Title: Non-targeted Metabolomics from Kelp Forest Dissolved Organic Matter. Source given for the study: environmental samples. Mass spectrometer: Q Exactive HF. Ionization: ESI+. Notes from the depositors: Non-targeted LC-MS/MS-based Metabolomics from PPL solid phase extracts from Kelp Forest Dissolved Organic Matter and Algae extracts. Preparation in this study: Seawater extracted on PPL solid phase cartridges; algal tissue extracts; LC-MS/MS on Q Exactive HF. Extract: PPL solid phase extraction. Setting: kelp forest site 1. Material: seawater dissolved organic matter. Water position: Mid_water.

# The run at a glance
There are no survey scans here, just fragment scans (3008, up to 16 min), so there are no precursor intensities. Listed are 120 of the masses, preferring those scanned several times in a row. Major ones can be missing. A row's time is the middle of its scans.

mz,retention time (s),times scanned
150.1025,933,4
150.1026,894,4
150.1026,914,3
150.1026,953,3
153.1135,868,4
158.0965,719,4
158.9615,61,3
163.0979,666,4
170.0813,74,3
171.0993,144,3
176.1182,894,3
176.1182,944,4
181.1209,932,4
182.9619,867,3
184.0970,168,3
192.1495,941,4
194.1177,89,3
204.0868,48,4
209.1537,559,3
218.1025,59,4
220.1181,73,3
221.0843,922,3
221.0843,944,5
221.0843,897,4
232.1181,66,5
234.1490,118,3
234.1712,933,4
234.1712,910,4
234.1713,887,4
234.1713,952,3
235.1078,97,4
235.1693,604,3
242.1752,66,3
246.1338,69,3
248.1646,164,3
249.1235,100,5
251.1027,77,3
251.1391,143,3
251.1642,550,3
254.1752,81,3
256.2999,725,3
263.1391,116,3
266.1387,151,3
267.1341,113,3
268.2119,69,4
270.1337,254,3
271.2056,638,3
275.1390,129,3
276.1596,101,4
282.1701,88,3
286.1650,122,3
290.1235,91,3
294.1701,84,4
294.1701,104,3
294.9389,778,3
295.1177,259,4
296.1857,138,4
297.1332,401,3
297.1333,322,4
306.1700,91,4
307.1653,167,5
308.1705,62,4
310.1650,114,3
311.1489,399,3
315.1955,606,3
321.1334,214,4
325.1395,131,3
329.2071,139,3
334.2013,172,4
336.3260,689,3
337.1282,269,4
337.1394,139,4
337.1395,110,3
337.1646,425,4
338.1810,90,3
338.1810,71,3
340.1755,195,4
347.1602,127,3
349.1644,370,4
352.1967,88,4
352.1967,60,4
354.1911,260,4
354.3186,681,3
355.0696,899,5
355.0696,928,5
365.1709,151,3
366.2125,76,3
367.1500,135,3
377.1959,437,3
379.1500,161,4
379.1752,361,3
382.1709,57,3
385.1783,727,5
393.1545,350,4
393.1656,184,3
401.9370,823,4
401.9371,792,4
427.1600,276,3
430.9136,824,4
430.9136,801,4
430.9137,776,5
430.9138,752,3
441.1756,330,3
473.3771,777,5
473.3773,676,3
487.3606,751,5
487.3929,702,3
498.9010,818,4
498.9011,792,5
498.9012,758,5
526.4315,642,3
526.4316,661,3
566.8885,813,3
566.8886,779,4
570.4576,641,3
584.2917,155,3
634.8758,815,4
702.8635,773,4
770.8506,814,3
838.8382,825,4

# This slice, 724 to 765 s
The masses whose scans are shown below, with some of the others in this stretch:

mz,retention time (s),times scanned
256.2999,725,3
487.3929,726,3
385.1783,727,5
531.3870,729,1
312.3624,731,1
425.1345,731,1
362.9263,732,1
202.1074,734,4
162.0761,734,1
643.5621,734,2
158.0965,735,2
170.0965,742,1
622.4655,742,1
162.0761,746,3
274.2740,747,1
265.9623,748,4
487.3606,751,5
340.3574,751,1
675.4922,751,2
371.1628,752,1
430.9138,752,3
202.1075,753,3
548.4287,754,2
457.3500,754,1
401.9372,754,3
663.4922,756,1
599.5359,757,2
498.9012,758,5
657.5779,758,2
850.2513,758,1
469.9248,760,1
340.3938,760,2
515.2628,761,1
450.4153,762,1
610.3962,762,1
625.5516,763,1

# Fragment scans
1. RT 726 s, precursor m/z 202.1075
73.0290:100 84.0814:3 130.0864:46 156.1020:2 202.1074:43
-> The ion is C9H16NO4+. Estimated probability 0.99. Class: Carboxylic acids and derivatives.
Fragment ions:
  73.0290 C3H5O2+
  130.0864 C6H12NO2+
  202.1074 precursor

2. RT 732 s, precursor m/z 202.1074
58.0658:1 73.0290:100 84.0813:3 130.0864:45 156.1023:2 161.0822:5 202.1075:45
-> The ion is C9H16NO4+. Estimated probability 0.99. Class: Carboxylic acids and derivatives.
Fragment ions:
  73.0290 C3H5O2+
  130.0864 C6H12NO2+
  202.1075 precursor

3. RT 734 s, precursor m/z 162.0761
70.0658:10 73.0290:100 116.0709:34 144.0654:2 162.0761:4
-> The ion is C6H12NO4+. Estimated probability 0.99.
Fragment ions:
  70.0658 C4H8N+
  73.0290 C3H5O2+
  116.0709 C5H10NO2+
  162.0761 precursor

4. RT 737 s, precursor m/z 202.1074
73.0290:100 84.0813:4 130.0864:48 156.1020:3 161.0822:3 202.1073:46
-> The ion is C9H16NO4+. Estimated probability 0.99. Class: Carboxylic acids and derivatives.
Fragment ions:
  73.0290 C3H5O2+
  130.0864 C6H12NO2+
  202.1073 precursor

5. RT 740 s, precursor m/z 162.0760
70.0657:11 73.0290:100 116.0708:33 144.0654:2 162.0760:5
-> The ion is C6H12NO4+. Estimated probability 0.99.
Fragment ions:
  70.0657 C4H8N+
  73.0290 C3H5O2+
  116.0708 C5H10NO2+
  162.0760 precursor

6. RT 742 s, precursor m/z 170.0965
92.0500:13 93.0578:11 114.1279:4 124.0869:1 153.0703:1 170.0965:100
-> The ion is C12H12N+. Estimated probability 1.00. Class: Benzene and substituted derivatives.
Fragment ions:
  92.0500 C6H6N+
  93.0578 C6H7N+•
  153.0703 C12H9+
  170.0965 precursor

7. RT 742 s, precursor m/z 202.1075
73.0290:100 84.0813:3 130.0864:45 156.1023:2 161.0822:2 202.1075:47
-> The ion is C9H16NO4+. Estimated probability 0.99. Class: Carboxylic acids and derivatives.
Fragment ions:
  73.0290 C3H5O2+
  130.0864 C6H12NO2+
  202.1075 precursor

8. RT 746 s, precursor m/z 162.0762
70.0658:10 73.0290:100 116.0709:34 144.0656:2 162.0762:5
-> The ion is C6H12NO4+. Estimated probability 0.99.
Fragment ions:
  70.0658 C4H8N+
  73.0290 C3H5O2+
  116.0709 C5H10NO2+
  162.0762 precursor

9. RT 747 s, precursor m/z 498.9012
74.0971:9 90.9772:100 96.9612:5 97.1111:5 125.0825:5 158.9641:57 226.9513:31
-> Likely salt cluster ion. Estimated probability 0.96.

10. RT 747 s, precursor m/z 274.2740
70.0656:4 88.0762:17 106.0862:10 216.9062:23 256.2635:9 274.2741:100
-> The ion is C16H36NO2+. Estimated probability 1.00.
Fragment ions:
  70.0656 C4H8N+
  88.0762 C4H10NO+
  106.0862 C4H12NO2+
  256.2635 C16H34NO+
  274.2741 precursor

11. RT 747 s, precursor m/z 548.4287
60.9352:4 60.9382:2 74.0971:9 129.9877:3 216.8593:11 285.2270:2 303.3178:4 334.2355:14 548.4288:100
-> C31H59NNaO5+; most likely C31H59NO5 as [M+Na]+. No structure assigned. Estimated probability 0.92. Class: Carboxylic acids and derivatives. This ion alone may not settle the call.
Fragment ions:
  74.0971 C4H12N+
  334.2355 C18H33NNaO3+
  548.4288 precursor

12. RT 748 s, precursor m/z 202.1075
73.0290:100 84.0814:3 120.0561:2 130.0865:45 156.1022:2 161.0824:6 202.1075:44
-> The ion is C9H16NO4+. Estimated probability 0.99. Class: Carboxylic acids and derivatives.
Fragment ions:
  73.0290 C3H5O2+
  130.0865 C6H12NO2+
  202.1075 precursor

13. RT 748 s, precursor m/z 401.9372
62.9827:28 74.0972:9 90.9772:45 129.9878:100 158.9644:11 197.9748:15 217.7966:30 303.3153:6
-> Likely inorganic or metal-containing ion. Estimated probability 0.80.

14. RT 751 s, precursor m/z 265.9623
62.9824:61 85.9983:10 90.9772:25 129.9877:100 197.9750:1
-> Likely inorganic or metal-containing ion. Estimated probability 0.80.

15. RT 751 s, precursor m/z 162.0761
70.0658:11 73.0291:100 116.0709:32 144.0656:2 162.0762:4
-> The ion is C6H12NO4+. Estimated probability 0.99.
Fragment ions:
  70.0658 C4H8N+
  73.0291 C3H5O2+
  116.0709 C5H10NO2+
  162.0762 precursor

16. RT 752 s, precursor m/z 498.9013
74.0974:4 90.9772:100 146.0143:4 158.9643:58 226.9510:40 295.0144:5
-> Likely salt cluster ion. Estimated probability 0.96.

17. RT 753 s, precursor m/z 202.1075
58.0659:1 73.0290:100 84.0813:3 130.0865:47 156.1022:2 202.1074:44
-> The ion is C9H16NO4+. Estimated probability 0.99. Class: Carboxylic acids and derivatives.
Fragment ions:
  73.0290 C3H5O2+
  130.0865 C6H12NO2+
  202.1074 precursor

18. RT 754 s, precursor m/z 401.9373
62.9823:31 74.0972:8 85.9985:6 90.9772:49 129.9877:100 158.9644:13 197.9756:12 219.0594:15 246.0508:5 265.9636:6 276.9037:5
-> Likely inorganic or metal-containing ion. Estimated probability 0.80.

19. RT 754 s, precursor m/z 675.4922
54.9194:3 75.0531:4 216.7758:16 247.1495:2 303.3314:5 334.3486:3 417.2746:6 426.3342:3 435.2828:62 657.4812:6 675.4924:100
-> [M+Na]+ of C37H68N2O7; a weak lead is CC(C)CCCCCCCC=CCCC(=O)OC(CCCCCCCCCCCC(C)C)CC(=O)NCC(=O)NC(CO)C(=O)O or something close to it. Estimated probability 0.51. Class: Carboxylic acids and derivatives.
Ranked candidates for C37H68N2O7 [M+Na]+:
  23% CC(C)CCCCCCCC=CCCC(=O)OC(CCCCCCCCCCCC(C)C)CC(=O)NCC(=O)NC(CO)C(=O)O
  6% CCCCCC=CCCCCCCCC(=O)OC(CCCCCCCC)CCCCCCCC(=O)NCC(=O)NC(CO)C(=O)O
  4% COC(=O)C(CO)NC(=O)CNC(=O)CC(CCCCCCCCCCC(C)C)OC(=O)CCC=CCCCCCCCC(C)C (in silico)
  67% none of these
Fragment ions:
  426.3342 C26H45NNaO2+
  435.2828 C22H40N2NaO5+
  657.4812 C37H66N2NaO6+
  675.4924 precursor

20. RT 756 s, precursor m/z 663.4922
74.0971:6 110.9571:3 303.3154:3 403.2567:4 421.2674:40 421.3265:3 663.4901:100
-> Tentative composition C36H68N2NaO7+. Estimated probability 0.52.
Ranked candidates for C36H68N2O7 [M+Na]+:
  39% CC(C)CCCCCCCCCCCC(=O)OC(CCCCCCCCCCC(C)C)CC(=O)NCC(=O)NC(CO)C(=O)O
  61% none of these
Fragment ions:
  74.0971 C4H12N+
  403.2567 C21H36N2NaO4+
  421.2674 C21H38N2NaO5+
  663.4901 precursor

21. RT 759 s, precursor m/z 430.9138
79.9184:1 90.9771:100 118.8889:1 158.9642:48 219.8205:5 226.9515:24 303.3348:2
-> Likely salt cluster ion. Estimated probability 0.84.

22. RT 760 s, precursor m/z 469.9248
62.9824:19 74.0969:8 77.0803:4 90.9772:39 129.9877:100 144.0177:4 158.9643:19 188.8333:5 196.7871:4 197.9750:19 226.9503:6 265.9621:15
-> Likely inorganic or metal-containing ion. Estimated probability 0.80.

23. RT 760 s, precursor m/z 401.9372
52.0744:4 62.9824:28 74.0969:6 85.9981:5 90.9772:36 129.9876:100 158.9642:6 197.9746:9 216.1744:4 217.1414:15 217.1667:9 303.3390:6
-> Likely inorganic or metal-containing ion. Estimated probability 0.80.

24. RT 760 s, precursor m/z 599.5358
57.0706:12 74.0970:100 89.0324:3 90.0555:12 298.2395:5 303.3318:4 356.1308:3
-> Tentative composition C35H71N2O5+. This ion alone may not settle the call. Estimated probability 0.63.
Fragment ions:
  57.0706 C4H9+
  74.0970 C4H12N+
  90.0555 C3H8NO2+

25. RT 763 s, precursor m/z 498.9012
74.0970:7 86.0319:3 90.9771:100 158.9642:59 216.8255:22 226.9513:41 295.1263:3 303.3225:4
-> Likely salt cluster ion. Estimated probability 0.96.

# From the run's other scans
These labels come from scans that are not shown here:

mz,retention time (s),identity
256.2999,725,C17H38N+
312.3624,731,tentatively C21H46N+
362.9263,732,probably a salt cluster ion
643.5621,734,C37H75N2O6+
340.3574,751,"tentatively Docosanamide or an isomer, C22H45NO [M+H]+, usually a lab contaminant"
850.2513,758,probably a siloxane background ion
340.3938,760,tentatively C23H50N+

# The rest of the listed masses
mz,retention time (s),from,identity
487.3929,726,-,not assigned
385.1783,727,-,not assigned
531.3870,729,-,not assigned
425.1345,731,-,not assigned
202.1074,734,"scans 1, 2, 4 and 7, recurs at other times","C9H16NO4+ (perhaps background, or a peak's tail)"
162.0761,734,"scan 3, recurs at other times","C6H12NO4+ (perhaps background, or a peak's tail)"
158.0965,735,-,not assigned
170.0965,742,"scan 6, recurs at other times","C12H12N+ (perhaps background, or a peak's tail)"
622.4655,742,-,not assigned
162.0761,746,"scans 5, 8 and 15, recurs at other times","C6H12NO4+ (perhaps background, or a peak's tail)"
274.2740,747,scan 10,C16H36NO2+
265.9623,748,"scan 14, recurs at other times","probably an inorganic or metal-containing ion (perhaps background, or a peak's tail)"
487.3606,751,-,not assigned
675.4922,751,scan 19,"tentatively CC(C)CCCCCCCC=CCCC(=O)OC(CCCCCCCCCCCC(C)C)CC(=O)NCC(=O)NC(CO)C(=O)O or an isomer, C37H68N2O7 [M+Na]+"
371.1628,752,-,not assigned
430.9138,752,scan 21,probably a salt cluster ion
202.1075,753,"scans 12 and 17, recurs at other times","C9H16NO4+ (perhaps background, or a peak's tail)"
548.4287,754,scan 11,probably C31H59NO5 [M+Na]+
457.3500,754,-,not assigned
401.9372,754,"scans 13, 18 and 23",probably an inorganic or metal-containing ion
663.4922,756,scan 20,tentatively C36H68N2NaO7+
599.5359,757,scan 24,tentatively C35H71N2O5+
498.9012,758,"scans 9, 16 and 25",probably a salt cluster ion
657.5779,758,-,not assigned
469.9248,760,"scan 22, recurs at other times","probably an inorganic or metal-containing ion (perhaps background, or a peak's tail)"
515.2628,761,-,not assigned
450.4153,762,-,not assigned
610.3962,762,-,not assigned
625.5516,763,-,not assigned